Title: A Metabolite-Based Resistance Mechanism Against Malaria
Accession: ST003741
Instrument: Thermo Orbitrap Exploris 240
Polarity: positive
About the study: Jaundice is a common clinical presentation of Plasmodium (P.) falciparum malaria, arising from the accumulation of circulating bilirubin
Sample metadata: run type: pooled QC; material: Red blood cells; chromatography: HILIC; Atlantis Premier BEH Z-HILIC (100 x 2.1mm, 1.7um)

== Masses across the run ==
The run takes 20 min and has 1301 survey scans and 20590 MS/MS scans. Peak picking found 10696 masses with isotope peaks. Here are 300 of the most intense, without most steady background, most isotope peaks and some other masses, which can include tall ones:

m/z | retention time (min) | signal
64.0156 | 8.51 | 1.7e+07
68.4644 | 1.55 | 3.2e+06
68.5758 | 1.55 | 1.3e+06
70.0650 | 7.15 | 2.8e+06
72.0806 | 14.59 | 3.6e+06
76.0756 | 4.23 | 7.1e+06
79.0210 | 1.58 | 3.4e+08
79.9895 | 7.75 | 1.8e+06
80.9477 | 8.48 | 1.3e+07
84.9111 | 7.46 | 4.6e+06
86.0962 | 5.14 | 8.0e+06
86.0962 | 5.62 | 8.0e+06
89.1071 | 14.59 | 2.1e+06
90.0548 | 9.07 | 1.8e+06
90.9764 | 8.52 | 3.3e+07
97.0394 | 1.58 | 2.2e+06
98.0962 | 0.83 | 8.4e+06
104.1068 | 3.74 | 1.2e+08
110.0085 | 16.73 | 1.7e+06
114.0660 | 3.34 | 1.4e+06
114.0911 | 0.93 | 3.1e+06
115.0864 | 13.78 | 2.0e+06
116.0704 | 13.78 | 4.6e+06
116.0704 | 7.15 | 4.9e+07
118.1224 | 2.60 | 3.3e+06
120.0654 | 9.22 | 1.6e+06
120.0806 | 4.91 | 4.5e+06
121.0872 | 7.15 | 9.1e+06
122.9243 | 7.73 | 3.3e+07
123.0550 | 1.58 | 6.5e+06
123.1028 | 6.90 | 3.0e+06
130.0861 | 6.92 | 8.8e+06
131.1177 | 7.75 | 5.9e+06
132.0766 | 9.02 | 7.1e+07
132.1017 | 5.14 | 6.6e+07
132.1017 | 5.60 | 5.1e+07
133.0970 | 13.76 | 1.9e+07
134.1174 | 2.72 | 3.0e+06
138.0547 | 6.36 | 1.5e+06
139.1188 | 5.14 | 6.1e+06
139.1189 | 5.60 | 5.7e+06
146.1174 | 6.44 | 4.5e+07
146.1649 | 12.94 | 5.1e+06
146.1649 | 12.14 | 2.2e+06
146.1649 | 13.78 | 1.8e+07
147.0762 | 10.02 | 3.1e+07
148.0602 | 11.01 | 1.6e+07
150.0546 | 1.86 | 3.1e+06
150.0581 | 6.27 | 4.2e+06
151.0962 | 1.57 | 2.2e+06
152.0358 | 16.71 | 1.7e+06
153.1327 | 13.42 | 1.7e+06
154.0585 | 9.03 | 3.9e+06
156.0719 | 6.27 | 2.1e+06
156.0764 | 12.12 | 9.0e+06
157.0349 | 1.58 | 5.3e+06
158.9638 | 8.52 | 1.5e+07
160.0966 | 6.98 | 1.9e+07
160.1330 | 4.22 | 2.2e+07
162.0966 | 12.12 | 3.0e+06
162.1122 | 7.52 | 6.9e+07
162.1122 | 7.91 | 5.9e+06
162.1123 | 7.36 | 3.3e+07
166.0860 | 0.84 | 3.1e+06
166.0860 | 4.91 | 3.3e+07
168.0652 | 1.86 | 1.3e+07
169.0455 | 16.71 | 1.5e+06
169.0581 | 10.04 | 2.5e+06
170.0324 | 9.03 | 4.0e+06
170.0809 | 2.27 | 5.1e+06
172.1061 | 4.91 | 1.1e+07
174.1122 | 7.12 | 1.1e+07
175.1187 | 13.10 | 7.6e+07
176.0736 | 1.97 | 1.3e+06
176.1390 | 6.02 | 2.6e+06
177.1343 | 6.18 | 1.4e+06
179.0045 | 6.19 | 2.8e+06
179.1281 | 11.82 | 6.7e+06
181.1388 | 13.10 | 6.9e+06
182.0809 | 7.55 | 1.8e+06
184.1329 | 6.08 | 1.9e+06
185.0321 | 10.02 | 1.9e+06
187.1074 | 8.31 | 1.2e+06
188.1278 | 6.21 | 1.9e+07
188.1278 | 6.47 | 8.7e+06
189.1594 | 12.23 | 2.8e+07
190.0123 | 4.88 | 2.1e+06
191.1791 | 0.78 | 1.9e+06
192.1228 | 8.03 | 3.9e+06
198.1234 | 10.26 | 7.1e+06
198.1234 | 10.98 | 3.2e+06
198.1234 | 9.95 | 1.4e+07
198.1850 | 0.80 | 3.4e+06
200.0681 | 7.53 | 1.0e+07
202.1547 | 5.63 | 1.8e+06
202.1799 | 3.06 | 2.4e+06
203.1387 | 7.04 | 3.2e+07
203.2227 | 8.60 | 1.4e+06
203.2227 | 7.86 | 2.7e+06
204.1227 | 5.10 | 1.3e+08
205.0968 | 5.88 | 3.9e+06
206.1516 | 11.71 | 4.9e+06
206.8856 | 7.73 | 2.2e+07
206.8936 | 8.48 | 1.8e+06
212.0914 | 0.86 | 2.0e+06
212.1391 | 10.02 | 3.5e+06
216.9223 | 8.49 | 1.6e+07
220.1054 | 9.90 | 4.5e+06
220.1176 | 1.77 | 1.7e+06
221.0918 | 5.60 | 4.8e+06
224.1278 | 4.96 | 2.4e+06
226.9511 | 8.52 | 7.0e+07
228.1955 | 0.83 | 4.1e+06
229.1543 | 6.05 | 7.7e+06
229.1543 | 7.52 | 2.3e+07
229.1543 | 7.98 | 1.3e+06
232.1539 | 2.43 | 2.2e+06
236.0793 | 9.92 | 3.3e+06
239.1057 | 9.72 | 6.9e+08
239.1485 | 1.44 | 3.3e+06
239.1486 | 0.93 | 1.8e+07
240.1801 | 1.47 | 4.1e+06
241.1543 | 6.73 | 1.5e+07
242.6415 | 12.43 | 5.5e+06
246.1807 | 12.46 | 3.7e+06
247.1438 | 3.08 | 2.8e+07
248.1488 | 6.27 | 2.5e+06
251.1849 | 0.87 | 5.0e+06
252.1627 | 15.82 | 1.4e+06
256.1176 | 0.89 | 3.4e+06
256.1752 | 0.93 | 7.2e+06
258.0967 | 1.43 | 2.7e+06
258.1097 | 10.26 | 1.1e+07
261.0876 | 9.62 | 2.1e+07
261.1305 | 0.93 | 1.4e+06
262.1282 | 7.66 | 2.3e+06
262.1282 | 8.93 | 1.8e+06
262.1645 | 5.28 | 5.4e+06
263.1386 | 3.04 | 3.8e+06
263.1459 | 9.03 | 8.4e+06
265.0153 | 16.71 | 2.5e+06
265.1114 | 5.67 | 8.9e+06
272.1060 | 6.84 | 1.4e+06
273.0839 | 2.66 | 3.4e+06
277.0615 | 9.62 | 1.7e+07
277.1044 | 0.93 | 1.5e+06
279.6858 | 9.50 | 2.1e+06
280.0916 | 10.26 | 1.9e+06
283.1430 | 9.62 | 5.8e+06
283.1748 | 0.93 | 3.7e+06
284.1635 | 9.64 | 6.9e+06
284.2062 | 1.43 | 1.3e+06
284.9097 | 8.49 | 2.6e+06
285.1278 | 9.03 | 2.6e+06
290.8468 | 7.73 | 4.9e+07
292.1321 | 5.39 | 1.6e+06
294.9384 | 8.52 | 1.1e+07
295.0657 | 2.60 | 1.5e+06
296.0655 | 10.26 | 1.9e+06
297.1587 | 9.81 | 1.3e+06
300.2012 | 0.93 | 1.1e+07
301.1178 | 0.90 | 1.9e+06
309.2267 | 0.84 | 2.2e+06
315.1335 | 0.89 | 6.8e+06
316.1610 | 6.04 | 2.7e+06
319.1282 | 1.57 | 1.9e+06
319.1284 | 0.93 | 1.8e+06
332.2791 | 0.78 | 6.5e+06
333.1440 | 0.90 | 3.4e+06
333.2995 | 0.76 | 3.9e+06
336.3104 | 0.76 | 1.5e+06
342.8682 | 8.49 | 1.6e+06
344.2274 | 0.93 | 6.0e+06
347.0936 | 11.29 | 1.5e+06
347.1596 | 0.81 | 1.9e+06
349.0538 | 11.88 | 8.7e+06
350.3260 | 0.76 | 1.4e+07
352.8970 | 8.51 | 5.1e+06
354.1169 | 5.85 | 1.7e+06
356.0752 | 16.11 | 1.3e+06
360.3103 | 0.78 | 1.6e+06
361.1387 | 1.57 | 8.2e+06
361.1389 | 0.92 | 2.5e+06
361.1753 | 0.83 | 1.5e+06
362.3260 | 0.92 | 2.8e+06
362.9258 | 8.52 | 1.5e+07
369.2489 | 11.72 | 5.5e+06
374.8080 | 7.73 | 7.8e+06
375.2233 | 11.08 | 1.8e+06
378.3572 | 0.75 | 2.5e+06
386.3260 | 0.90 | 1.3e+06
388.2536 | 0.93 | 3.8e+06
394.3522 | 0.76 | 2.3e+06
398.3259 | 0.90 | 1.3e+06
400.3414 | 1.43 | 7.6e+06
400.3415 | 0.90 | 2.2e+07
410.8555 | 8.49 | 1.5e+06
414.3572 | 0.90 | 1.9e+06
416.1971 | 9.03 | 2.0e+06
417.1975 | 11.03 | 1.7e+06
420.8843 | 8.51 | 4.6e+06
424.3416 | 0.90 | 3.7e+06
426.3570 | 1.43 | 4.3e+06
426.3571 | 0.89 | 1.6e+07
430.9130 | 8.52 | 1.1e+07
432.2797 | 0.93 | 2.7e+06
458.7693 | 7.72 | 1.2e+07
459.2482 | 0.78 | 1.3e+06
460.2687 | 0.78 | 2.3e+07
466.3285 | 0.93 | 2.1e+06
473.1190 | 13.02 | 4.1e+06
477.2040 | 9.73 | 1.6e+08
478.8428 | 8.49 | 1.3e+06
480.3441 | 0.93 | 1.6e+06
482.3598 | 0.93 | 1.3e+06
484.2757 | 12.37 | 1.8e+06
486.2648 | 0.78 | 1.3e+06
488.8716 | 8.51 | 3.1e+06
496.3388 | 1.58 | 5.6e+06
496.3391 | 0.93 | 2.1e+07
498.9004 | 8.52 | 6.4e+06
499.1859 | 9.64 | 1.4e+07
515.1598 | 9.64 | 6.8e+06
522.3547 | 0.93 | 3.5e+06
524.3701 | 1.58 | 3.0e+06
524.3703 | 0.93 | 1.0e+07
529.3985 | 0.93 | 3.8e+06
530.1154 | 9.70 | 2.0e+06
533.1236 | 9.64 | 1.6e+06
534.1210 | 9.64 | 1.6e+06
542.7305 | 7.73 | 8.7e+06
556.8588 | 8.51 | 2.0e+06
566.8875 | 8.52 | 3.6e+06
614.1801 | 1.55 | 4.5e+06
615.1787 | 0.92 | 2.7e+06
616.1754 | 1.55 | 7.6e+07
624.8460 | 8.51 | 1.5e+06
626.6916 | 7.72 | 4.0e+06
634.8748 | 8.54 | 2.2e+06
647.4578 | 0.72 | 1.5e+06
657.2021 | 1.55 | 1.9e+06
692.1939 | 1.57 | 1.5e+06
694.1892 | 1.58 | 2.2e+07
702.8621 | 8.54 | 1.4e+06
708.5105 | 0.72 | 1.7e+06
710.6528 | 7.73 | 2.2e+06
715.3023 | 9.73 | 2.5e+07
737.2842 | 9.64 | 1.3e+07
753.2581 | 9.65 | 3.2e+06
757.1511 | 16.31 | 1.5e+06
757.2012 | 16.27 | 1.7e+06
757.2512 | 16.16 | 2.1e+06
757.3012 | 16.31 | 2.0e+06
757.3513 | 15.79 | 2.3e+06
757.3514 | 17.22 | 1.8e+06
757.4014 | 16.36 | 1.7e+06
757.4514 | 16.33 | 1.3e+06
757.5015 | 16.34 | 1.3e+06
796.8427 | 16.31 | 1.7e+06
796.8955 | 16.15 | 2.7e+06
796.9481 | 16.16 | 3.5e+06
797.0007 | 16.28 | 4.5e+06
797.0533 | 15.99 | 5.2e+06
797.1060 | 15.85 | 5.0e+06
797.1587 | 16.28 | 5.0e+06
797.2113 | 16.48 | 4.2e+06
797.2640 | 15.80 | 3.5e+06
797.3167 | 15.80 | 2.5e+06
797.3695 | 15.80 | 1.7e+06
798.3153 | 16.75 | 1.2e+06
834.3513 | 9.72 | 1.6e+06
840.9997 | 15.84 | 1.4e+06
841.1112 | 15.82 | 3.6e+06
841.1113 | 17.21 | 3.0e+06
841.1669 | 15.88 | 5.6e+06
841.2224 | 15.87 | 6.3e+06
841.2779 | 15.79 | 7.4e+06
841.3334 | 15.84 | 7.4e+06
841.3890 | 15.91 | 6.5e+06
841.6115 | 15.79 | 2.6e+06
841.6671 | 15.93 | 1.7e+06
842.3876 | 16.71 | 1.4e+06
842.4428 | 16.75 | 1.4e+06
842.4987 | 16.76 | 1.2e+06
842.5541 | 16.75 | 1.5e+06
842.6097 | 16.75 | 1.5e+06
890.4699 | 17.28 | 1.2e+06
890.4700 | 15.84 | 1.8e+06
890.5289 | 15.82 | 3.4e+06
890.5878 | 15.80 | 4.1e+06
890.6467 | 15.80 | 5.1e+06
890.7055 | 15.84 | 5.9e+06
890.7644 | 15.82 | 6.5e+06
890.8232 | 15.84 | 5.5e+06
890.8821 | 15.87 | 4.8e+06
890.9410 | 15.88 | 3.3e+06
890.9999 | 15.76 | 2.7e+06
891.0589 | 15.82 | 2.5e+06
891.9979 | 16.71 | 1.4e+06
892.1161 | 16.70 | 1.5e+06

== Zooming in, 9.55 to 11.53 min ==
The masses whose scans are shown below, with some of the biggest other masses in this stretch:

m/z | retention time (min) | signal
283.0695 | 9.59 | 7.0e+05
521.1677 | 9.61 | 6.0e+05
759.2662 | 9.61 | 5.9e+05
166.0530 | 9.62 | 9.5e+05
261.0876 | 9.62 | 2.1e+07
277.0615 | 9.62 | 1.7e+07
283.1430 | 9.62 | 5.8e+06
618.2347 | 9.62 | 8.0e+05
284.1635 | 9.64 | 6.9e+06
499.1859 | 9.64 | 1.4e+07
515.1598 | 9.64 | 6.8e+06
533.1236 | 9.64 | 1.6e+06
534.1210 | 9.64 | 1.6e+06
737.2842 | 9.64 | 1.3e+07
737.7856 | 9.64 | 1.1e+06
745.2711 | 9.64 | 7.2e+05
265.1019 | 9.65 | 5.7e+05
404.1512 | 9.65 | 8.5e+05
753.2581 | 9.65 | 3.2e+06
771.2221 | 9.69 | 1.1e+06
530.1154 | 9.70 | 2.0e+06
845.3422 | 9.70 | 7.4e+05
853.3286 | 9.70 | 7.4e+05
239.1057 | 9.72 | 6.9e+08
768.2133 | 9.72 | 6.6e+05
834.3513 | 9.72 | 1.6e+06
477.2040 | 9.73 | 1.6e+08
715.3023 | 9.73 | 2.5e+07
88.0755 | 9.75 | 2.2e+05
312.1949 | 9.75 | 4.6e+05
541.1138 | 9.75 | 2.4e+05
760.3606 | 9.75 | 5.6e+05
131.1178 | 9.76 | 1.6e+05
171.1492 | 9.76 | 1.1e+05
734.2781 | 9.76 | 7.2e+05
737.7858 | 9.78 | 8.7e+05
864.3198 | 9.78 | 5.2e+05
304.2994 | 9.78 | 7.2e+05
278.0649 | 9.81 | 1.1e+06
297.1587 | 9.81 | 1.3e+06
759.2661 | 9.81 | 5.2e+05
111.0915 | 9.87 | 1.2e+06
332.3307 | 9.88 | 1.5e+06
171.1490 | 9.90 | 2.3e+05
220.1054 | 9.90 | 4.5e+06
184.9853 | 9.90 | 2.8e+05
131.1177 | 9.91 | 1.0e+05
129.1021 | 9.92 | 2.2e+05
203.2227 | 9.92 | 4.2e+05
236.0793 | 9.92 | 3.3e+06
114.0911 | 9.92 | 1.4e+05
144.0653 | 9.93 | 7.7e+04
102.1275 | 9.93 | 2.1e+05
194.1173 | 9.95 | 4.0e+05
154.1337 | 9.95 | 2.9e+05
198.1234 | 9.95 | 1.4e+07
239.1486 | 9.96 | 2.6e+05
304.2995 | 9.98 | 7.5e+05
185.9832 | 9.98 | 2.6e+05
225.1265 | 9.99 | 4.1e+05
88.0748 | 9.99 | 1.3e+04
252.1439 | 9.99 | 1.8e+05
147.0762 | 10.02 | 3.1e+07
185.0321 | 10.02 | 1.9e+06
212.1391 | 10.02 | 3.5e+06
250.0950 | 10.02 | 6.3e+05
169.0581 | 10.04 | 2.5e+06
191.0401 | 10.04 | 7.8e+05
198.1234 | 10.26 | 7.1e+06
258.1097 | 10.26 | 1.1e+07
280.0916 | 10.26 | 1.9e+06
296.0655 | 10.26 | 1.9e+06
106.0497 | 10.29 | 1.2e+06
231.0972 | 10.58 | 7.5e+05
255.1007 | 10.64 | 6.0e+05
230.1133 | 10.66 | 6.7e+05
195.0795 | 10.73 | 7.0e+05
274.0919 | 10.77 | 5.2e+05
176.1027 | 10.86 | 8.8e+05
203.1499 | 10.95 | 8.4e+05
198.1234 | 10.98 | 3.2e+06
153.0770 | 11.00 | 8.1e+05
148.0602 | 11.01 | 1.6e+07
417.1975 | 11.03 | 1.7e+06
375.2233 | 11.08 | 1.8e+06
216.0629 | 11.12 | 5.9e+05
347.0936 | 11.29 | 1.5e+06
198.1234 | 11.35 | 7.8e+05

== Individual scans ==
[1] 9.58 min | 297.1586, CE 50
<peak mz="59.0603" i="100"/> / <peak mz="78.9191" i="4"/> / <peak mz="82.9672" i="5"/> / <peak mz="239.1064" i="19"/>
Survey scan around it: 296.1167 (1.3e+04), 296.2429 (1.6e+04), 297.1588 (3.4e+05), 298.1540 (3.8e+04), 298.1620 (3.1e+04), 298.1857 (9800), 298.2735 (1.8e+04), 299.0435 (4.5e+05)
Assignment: Tentative composition C18H21N2O2+. This scan alone may not settle the call.
Peaks:
- 59.0603: C2H7N2+
- 239.1064: C16H15O2+

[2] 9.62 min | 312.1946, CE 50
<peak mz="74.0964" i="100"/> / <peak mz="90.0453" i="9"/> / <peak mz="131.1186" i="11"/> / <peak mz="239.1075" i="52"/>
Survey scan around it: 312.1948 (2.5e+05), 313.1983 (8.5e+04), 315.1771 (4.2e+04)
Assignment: Tentative composition C20H26NO2+. This scan alone may not settle the call.
Structure candidates for C20H25NO2 [M+H]+, most likely first:
- 12% 4-(diethylamino)-2,2-diphenylbutanoic acid, CCN(CC)CCC(C(=O)O)(c1ccccc1)c1ccccc1
- 88% other
Peaks:
- 74.0964: C4H12N+

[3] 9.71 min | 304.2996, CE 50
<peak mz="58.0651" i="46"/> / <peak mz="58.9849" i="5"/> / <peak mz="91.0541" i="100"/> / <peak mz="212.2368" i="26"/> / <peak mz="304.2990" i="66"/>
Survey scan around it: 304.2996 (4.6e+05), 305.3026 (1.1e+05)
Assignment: Benzododecinium, CCCCCCCCCCCC[N+](C)(C)Cc1ccccc1 or a close isomer (C21H38N, [M]+). Likely class: Benzene and substituted derivatives.
Peaks:
- 58.0651: C3H8N+
- 91.0541: C7H7+
- 212.2368: C14H30N+
- 304.2990: C21H38N+ (precursor)

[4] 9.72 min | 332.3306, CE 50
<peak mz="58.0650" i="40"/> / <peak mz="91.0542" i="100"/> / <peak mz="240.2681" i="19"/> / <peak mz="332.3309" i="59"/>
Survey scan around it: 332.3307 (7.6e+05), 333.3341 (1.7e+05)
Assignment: Composition C23H42N+; not identified further. Likely class: Benzene and substituted derivatives.
Peaks:
- 58.0650: C3H8N+
- 91.0542: C7H7+
- 240.2681: C16H34N+
- 332.3309: C23H42N+ (precursor)

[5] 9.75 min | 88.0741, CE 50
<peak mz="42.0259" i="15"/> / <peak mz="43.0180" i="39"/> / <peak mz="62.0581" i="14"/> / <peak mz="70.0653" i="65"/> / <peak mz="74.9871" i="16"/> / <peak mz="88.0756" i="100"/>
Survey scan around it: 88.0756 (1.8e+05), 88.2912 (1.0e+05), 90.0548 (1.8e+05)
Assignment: By mass alone: 70.0653 C4H8N+, 43.0180 C2H3O+. Often a marker: 70.0653 (proline immonium); isomers are possible. No confident formula. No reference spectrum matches.

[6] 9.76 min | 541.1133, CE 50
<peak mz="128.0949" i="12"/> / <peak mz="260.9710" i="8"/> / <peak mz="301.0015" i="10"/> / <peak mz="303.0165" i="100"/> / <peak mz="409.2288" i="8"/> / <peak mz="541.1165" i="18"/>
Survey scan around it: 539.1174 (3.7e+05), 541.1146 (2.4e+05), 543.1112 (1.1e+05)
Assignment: Formula candidates: C14H31NaO18P+ 0.30. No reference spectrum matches.

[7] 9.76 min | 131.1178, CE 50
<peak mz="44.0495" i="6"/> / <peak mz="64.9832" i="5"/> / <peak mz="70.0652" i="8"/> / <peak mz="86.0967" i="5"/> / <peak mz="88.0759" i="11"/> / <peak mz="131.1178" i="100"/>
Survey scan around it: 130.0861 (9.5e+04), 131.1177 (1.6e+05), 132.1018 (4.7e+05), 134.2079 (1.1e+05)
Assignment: Composition C6H15N2O+; not identified further. Possibly formed in the source.
Peaks:
- 44.0495: C2H6N+
- 70.0652: C4H8N+
- 86.0967: C5H12N+
- 88.0759: C4H10NO+
- 131.1178: C6H15N2O+ (precursor)

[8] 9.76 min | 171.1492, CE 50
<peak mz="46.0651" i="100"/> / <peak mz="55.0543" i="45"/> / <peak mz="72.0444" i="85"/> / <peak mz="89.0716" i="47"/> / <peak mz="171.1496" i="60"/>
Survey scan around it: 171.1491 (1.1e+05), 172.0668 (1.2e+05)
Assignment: Likely formula C9H18N2O ([M+H]+, ion C9H19N2O+). Likely class: Organic carbonic acids and derivatives.
Structure candidates for C9H18N2O [M+H]+, most likely first:
- 31% 3-Cyclohexyl-1,1-dimethylurea, CN(C)C(=O)NC1CCCCC1
- 69% other
Peaks:
- 46.0651: C2H8N+
- 55.0543: C4H7+
- 72.0444: C3H6NO+
- 89.0716: C3H9N2O+
- 171.1496: C9H19N2O+ (precursor)

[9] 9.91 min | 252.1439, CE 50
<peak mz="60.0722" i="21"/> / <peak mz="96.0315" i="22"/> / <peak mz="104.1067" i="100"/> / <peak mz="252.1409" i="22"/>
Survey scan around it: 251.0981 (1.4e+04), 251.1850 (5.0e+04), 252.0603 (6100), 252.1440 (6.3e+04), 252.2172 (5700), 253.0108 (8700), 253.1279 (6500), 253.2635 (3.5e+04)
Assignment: Tentative composition C10H22NO6+. This scan alone may not settle the call.
Peaks:
- 104.1067: C5H14NO+

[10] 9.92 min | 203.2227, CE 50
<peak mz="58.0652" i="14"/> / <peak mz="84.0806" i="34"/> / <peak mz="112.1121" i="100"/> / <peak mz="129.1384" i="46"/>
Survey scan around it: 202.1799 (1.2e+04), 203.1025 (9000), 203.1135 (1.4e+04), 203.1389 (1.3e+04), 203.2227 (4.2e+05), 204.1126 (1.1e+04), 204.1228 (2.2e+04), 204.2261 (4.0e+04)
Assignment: C10H26N4, seen as [M+H]+; assigned to Spermine, NCCCNCCCCNCCCN. Much of the strong signal is not assigned to this ion.

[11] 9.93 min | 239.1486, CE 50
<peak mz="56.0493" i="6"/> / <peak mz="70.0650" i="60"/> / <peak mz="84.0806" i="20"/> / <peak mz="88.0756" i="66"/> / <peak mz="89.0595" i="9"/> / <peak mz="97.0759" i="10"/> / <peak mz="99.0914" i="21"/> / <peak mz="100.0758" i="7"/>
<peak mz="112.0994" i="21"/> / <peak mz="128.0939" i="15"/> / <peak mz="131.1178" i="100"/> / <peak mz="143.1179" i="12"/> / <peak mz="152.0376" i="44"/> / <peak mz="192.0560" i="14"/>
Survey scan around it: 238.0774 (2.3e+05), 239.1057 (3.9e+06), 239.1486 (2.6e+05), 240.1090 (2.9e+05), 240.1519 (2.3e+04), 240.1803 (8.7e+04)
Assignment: By mass alone: 143.1179 C7H15N2O+, 131.1178 C6H15N2O+, 100.0758 C5H10NO+, 99.0914 C5H11N2+, 97.0759 C5H9N2+, 89.0595 C4H9O2+, 88.0756 C4H10NO+, 84.0806 C5H10N+, 70.0650 C4H8N+, 56.0493 C3H6N+. Often a marker: 84.0806 (lysine or pipecolate immonium), 70.0650 (proline immonium); isomers are possible. No confident formula. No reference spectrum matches. The spectrum may be mixed.

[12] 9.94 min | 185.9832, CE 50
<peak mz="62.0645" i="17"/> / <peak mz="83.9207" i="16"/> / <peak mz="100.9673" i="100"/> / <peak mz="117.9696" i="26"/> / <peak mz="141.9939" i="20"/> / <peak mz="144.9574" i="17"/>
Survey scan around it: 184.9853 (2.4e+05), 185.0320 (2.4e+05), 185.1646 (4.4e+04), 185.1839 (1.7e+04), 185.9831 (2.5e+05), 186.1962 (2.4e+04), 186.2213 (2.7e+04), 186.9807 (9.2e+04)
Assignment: Reads as inorganic or metal-containing ion.

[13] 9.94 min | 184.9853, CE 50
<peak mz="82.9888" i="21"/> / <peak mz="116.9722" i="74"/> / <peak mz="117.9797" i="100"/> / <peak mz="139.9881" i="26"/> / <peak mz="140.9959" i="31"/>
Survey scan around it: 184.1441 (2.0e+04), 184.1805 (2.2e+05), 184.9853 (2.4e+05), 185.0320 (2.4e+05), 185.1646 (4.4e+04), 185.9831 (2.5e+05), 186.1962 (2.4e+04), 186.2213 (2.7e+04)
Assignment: Reads as inorganic or metal-containing ion. This scan alone may not settle the call. The spectrum may be mixed.

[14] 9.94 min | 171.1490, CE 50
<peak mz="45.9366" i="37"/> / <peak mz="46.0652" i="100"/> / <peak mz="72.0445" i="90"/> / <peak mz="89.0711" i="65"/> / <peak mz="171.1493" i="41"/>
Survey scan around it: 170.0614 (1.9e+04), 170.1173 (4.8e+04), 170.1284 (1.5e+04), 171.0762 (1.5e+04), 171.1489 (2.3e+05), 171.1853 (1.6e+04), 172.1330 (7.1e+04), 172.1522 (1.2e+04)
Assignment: Likely formula C9H18N2O ([M+H]+, ion C9H19N2O+). Likely class: Organic carbonic acids and derivatives.
Structure candidates for C9H18N2O [M+H]+, most likely first:
- 10% 3-Cyclohexyl-1,1-dimethylurea, CN(C)C(=O)NC1CCCCC1
- 4% 1-Cyclohexyl-3-ethylurea, CCNC(=O)NC1CCCCC1
- 86% other
Peaks:
- 46.0652: C2H8N+
- 72.0445: C3H6NO+
- 89.0711: C3H9N2O+
- 171.1493: C9H19N2O+ (precursor)

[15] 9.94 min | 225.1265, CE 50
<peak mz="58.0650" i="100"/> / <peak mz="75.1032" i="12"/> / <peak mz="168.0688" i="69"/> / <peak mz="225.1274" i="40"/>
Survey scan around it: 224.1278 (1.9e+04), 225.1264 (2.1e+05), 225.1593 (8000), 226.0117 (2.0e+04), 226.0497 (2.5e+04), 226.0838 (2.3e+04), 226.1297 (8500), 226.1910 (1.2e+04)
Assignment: Tentative composition C8H21N2O3S+.
Peaks:
- 58.0650: C3H8N+
- 168.0688: C5H14NO3S+
- 225.1274: C8H21N2O3S+ (precursor)

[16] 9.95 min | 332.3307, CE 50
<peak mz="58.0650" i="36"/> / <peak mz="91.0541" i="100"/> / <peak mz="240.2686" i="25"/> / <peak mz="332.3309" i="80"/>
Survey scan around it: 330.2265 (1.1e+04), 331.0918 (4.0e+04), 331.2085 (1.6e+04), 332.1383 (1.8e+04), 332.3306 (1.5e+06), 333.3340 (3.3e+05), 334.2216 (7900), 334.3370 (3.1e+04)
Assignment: Composition C23H42N+; not identified further. Likely class: Benzene and substituted derivatives.
Peaks:
- 58.0650: C3H8N+
- 91.0541: C7H7+
- 240.2686: C16H34N+
- 332.3309: C23H42N+ (precursor)

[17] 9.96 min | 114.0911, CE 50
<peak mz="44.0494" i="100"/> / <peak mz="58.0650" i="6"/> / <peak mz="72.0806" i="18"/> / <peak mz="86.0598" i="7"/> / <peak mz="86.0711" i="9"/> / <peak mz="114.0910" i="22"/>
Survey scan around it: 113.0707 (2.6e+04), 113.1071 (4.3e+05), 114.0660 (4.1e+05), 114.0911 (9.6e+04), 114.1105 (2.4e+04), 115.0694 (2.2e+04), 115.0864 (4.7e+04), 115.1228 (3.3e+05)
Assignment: Composition C6H12NO+; not identified further.
Peaks:
- 44.0494: C2H6N+
- 58.0650: C3H8N+
- 72.0806: C4H10N+
- 86.0598: C4H8NO+
- 114.0910: C6H12NO+ (precursor)

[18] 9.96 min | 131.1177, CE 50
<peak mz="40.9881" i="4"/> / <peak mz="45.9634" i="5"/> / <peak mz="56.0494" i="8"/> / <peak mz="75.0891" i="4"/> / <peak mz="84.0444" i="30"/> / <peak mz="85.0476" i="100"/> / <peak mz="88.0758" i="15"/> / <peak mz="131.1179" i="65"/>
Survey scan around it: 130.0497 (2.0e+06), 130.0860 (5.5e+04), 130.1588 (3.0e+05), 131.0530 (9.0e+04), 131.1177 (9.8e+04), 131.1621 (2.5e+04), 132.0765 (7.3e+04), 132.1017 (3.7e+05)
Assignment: Tentative composition C6H15N2O+. Possibly formed in the source. Much of the strong signal is not assigned to this ion. The spectrum may be mixed.

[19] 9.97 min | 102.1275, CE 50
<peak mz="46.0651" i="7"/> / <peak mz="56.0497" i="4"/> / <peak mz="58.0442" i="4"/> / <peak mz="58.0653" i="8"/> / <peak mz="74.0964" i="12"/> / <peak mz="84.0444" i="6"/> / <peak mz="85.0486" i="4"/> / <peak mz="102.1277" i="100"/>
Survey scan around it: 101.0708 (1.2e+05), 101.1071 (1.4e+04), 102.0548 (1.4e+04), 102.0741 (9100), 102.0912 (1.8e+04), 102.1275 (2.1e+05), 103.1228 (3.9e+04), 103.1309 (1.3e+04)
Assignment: [M+H]+ of C6H15N; best candidate, uncertain: Triethylamine, CCN(CC)CC. Likely class: Organonitrogen compounds.
Structure candidates for C6H15N [M+H]+, most likely first:
- 67% Triethylamine, CCN(CC)CC
- 33% other
Peaks:
- 46.0651: C2H8N+
- 58.0653: C3H8N+
- 74.0964: C4H12N+
- 102.1277: C6H16N+ (precursor)

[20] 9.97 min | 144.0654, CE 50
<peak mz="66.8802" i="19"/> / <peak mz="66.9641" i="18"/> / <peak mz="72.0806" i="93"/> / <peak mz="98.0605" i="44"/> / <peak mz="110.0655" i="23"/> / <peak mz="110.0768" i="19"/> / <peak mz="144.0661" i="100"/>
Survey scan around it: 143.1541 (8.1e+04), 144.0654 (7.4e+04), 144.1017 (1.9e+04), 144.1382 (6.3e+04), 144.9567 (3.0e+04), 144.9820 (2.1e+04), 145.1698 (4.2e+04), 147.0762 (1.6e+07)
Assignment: Likely formula C6H9NO3 ([M+H]+, ion C6H10NO3+). Likely class: Carboxylic acids and derivatives. The spectrum may be mixed.
Structure candidates for C6H9NO3 [M+H]+, most likely first:
- 44% Trimethadione, CN1C(=O)OC(C)(C)C1=O
- 56% other
Peaks:
- 72.0806: C4H10N+
- 98.0605: C5H8NO+
- 144.0661: C6H10NO3+ (precursor)

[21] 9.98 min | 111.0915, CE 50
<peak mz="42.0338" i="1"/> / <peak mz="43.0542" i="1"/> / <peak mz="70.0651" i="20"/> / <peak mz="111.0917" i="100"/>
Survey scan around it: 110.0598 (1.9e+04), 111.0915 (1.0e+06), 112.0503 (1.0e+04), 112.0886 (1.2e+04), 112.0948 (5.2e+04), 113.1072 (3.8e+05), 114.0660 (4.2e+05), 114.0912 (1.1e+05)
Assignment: Composition C6H11N2+; not identified further.
Peaks:
- 42.0338: C2H4N+
- 43.0542: C3H7+
- 70.0651: C4H8N+
- 111.0917: C6H11N2+ (precursor)

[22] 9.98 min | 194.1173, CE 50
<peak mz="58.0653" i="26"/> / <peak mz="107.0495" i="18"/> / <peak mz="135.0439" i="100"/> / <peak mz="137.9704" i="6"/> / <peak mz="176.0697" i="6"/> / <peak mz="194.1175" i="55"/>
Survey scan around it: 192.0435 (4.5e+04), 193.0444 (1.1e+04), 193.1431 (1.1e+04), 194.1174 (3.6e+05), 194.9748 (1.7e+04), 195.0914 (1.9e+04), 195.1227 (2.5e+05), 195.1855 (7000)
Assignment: Neutral losses: C3H9N to 135.0439. By mass alone: 58.0653 C3H8N+. No confident formula. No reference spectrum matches.

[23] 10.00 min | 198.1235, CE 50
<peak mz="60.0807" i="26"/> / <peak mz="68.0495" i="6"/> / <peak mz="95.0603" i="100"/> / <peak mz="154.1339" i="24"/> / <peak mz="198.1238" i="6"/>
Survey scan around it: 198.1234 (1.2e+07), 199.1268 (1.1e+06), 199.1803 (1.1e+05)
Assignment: Likely Hercynine, C[N+](C)(C)C(Cc1cnc[nH]1)C(=O)[O-] (C9H15N3O2, [M+H]+). Likely class: Carboxylic acids and derivatives.
Structure candidates for C9H15N3O2 [M+H]+, most likely first:
- 71% Hercynine, C[N+](C)(C)C(Cc1cnc[nH]1)C(=O)[O-]
- 29% other
Peaks:
- 60.0807: C3H10N+ protonated trimethylamine
- 68.0495: C4H6N+
- 95.0603: C5H7N2+
- 154.1339: C8H16N3+
- 198.1238: C9H16N3O2+ (precursor)

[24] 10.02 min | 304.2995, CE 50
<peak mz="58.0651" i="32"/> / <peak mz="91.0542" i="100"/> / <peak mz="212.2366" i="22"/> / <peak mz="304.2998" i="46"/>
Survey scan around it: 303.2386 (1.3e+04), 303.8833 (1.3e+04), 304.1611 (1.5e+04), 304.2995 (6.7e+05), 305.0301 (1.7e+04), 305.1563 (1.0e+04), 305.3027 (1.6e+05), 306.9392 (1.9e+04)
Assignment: Benzododecinium, CCCCCCCCCCCC[N+](C)(C)Cc1ccccc1 or a close isomer (C21H38N, [M]+). Likely class: Benzene and substituted derivatives.
Peaks:
- 58.0651: C3H8N+
- 91.0542: C7H7+
- 212.2366: C14H30N+
- 304.2998: C21H38N+ (precursor)

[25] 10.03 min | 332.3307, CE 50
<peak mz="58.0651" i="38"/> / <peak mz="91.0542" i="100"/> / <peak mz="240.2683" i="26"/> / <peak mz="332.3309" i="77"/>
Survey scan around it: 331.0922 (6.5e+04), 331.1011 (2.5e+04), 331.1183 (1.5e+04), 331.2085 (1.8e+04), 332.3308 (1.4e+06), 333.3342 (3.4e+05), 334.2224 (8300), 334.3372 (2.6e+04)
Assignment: Composition C23H42N+; not identified further. Likely class: Benzene and substituted derivatives.
Peaks:
- 58.0651: C3H8N+
- 91.0542: C7H7+
- 240.2683: C16H34N+
- 332.3309: C23H42N+ (precursor)

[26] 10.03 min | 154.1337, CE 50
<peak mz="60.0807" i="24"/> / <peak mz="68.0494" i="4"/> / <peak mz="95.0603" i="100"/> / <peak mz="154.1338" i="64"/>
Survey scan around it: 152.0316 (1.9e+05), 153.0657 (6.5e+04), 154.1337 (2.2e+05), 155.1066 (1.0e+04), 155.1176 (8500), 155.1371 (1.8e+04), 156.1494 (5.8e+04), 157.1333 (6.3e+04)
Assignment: Appears at about the same time as scan 23, which has this ion among its fragments, so it may be a piece formed before the scan. Going by this scan only: Composition C8H16N3+; not identified further. Possibly formed in the source.
Peaks:
- 60.0807: C3H10N+
- 68.0494: C4H6N+
- 95.0603: C5H7N2+
- 154.1338: C8H16N3+ (precursor)

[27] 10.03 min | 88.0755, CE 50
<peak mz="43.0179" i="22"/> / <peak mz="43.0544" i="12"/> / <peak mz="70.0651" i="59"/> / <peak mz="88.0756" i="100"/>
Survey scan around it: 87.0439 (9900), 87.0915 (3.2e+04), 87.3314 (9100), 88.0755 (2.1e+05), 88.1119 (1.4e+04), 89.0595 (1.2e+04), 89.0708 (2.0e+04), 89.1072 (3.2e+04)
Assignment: Composition C4H10NO+; not identified further. Possibly formed in the source.
Peaks:
- 43.0179: C2H3O+
- 43.0544: C3H7+
- 70.0651: C4H8N+
- 88.0756: C4H10NO+ (precursor)

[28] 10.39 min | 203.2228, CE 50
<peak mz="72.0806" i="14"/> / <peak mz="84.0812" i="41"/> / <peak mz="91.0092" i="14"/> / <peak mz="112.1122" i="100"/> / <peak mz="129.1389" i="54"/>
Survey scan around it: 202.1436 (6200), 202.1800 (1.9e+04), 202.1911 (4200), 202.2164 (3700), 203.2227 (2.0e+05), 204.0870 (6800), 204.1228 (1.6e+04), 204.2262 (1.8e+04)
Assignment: C10H26N4, seen as [M+H]+; assigned to Spermine, NCCCNCCCCNCCCN. Much of the strong signal is not assigned to this ion.

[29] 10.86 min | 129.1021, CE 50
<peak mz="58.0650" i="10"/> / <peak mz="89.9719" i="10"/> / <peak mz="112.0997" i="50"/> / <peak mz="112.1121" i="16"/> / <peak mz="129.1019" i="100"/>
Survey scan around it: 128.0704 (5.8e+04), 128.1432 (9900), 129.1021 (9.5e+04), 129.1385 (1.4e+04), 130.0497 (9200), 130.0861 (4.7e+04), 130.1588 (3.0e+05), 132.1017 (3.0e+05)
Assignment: Composition C6H13N2O+; not identified further. Possibly formed in the source.
Peaks:
- 58.0650: C3H8N+
- 129.1019: C6H13N2O+ (precursor)

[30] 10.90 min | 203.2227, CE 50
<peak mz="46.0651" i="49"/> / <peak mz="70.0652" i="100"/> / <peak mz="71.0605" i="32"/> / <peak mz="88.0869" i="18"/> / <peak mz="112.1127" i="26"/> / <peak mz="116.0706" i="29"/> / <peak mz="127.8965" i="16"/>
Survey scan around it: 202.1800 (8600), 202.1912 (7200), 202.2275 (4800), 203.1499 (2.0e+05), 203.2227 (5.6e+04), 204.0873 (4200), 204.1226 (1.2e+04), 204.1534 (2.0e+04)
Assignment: Composition C10H27N4+; not identified further.
Structure candidates for C10H26N4 [M+H]+, most likely first:
- 20% Spermine, NCCCNCCCCNCCCN
- 80% other
Peaks:
- 46.0651: C2H8N+
- 70.0652: C4H8N+
- 71.0605: C3H7N2+
- 88.0869: C3H10N3+

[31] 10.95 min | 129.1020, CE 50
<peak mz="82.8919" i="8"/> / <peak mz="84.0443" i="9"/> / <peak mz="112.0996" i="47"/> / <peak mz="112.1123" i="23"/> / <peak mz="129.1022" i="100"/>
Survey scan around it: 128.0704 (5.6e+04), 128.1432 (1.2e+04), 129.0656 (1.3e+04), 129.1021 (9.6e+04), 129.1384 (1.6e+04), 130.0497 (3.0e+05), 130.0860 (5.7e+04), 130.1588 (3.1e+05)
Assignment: Composition C6H13N2O+; not identified further. Possibly formed in the source.
Peaks:
- 84.0443: C4H6NO+
- 129.1022: C6H13N2O+ (precursor)

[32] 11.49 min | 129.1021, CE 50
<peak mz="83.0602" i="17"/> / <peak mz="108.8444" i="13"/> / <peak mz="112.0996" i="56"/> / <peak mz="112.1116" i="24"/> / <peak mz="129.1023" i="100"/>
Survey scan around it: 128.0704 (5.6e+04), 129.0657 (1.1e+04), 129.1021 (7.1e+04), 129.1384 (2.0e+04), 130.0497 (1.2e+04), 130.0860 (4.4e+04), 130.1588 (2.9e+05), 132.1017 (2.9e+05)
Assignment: Composition C6H13N2O+; not identified further.
Structure candidates for C6H12N2O [M+H]+, most likely first:
- 22% 1-oxido-4-aza-1-azoniabicyclo[2.2.2]octane, [O-][N+]12CCN(CC1)CC2
- 4% 6-hydroxy-1,6-diazabicyclo[3.2.1]octane, ON1CN2CCCC1C2
- 74% other
Peaks:
- 83.0602: C4H7N2+
- 129.1023: C6H13N2O+ (precursor)

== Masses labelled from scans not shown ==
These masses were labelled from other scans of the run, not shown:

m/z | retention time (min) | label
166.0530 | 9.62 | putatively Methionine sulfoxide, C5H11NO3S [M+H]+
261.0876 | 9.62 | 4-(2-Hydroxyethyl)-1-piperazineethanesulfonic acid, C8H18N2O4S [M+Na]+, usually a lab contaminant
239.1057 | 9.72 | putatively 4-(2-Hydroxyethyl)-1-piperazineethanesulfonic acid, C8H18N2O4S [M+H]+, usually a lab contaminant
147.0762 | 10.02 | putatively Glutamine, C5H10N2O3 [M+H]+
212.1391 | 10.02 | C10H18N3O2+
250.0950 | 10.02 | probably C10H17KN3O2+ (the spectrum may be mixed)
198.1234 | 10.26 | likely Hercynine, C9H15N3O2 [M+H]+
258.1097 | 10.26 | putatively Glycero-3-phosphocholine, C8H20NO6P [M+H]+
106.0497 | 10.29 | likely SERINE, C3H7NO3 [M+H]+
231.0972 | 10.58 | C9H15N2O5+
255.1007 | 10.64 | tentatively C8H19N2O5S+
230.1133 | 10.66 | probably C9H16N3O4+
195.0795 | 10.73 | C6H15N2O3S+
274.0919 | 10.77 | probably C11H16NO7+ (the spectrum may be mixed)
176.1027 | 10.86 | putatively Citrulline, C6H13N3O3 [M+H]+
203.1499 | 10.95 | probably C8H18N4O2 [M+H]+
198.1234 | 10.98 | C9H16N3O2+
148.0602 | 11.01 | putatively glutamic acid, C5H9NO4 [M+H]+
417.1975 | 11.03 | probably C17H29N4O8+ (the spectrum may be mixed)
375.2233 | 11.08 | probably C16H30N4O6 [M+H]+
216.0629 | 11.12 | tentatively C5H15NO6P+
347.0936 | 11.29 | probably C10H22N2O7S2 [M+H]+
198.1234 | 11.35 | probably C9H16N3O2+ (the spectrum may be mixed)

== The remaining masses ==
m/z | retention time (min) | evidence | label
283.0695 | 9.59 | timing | probably [M+2Na-H]+ of the molecule that gives 261.0876 (C8H18N2O4S), usually a lab contaminant
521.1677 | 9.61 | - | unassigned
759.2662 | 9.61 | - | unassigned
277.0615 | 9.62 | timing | probably [M+K]+ of the molecule that gives 261.0876 (C8H18N2O4S), usually a lab contaminant
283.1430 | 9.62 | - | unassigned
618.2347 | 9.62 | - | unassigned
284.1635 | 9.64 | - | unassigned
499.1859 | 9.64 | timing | probably [2M+Na]+ of the molecule that gives 261.0876 (C8H18N2O4S), usually a lab contaminant
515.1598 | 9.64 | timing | probably [2M+K]+ of the molecule that gives 261.0876 (C8H18N2O4S), usually a lab contaminant
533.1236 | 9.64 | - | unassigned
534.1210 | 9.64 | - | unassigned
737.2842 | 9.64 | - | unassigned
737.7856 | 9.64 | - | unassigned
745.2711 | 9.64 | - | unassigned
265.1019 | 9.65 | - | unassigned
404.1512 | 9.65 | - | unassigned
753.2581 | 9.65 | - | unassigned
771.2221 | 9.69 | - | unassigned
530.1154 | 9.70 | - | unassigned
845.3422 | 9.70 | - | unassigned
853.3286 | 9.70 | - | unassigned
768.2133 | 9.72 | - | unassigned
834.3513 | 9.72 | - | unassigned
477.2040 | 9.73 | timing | probably [2M+H]+ of the molecule that gives 239.1057 (C8H18N2O4S), usually a lab contaminant
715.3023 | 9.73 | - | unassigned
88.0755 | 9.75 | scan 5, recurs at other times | unassigned (perhaps background, or a peak's tail)
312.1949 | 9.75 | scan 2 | tentatively C20H26NO2+
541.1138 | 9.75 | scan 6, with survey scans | probably an isotope peak of 539.1173
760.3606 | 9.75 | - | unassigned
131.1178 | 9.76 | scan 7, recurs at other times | C6H15N2O+ (perhaps background, or a peak's tail)
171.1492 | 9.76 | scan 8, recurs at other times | probably C9H18N2O [M+H]+ (perhaps background, or a peak's tail)
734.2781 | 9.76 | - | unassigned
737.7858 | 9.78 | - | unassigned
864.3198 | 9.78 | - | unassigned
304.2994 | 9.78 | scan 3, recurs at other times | Benzododecinium or an isomer, C21H38N [M]+, usually a lab contaminant (perhaps background, or a peak's tail)
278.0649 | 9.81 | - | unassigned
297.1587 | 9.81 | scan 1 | tentatively C18H21N2O2+
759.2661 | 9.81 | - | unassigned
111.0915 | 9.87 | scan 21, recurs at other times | C6H11N2+ (perhaps background, or a peak's tail)
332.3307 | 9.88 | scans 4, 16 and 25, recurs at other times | C23H42N+ (perhaps background, or a peak's tail)
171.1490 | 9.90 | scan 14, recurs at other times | probably C9H18N2O [M+H]+ (perhaps background, or a peak's tail)
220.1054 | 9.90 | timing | probably [M+Na]+ of the molecule that gives 198.1234 (likely Hercynine)
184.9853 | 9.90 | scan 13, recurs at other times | probably an inorganic or metal-containing ion (perhaps background, or a peak's tail)
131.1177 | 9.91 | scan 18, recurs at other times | tentatively C6H15N2O+ (the spectrum may be mixed) (perhaps background, or a peak's tail)
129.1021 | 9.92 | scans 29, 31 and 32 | C6H13N2O+
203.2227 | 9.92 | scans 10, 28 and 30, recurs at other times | likely Spermine, C10H26N4 [M+H]+ (the spectrum may be mixed) (perhaps background, or a peak's tail)
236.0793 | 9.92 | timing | probably [M+K]+ of the molecule that gives 198.1234 (likely Hercynine)
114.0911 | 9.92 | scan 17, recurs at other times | C6H12NO+ (perhaps background, or a peak's tail)
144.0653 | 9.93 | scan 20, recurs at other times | probably C6H9NO3 [M+H]+ (the spectrum may be mixed) (perhaps background, or a peak's tail)
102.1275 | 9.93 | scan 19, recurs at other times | tentatively Triethylamine, C6H15N [M+H]+, usually a lab contaminant (perhaps background, or a peak's tail)
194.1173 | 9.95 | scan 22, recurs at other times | unassigned (perhaps background, or a peak's tail)
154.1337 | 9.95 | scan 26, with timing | C8H16N3+, probably an in-source fragment of the molecule that gives 198.1234 (likely Hercynine)
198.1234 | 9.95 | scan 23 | likely Hercynine, C9H15N3O2 [M+H]+
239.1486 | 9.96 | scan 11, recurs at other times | unassigned (perhaps background, or a peak's tail)
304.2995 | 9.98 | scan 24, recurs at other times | Benzododecinium or an isomer, C21H38N [M]+, usually a lab contaminant (perhaps background, or a peak's tail)
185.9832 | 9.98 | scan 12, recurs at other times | probably an inorganic or metal-containing ion (perhaps background, or a peak's tail)
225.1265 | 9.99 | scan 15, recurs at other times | tentatively C8H21N2O3S+ (perhaps background, or a peak's tail)
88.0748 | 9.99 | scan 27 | C4H10NO+
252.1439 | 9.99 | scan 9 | tentatively C10H22NO6+
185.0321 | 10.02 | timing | probably [M+K]+ of the molecule that gives 147.0762 (putatively Glutamine)
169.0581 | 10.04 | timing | probably [M+Na]+ of the molecule that gives 147.0762 (putatively Glutamine)
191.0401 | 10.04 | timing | probably [M+2Na-H]+ of the molecule that gives 147.0762 (putatively Glutamine)
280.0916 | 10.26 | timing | probably [M+Na]+ of the molecule that gives 258.1097 (putatively Glycero-3-phosphocholine)
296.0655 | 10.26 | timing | probably [M+K]+ of the molecule that gives 258.1097 (putatively Glycero-3-phosphocholine)
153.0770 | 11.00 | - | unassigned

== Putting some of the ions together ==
- At 9.62 min, 5 masses probably come from one molecule, 4-(2-Hydroxyethyl)-1-piperazineethanesulfonic acid (C8H18N2O4S), usually a lab contaminant: 261.0876 [M+Na]+, 277.0615 [M+K]+, 283.0695 [M+2Na-H]+, 499.1859 [2M+Na]+ and 515.1598 [2M+K]+.
- At 9.72 min, 2 masses probably come from one molecule, putatively 4-(2-Hydroxyethyl)-1-piperazineethanesulfonic acid (C8H18N2O4S), usually a lab contaminant: 239.1057 [M+H]+ and 477.2040 [2M+H]+.
- At 9.95 min, 4 masses probably come from one molecule, likely Hercynine (C9H15N3O2): 198.1234 [M+H]+, 220.1054 [M+Na]+, 236.0793 [M+K]+ and 154.1337 fragment.
- At 10.02 min, 4 masses probably come from one molecule, putatively Glutamine (C5H10N2O3): 147.0762 [M+H]+, 169.0581 [M+Na]+, 185.0321 [M+K]+ and 191.0401 [M+2Na-H]+.
- At 10.26 min, 3 masses probably come from one molecule, putatively Glycero-3-phosphocholine (C8H20NO6P): 258.1097 [M+H]+, 280.0916 [M+Na]+ and 296.0655 [M+K]+.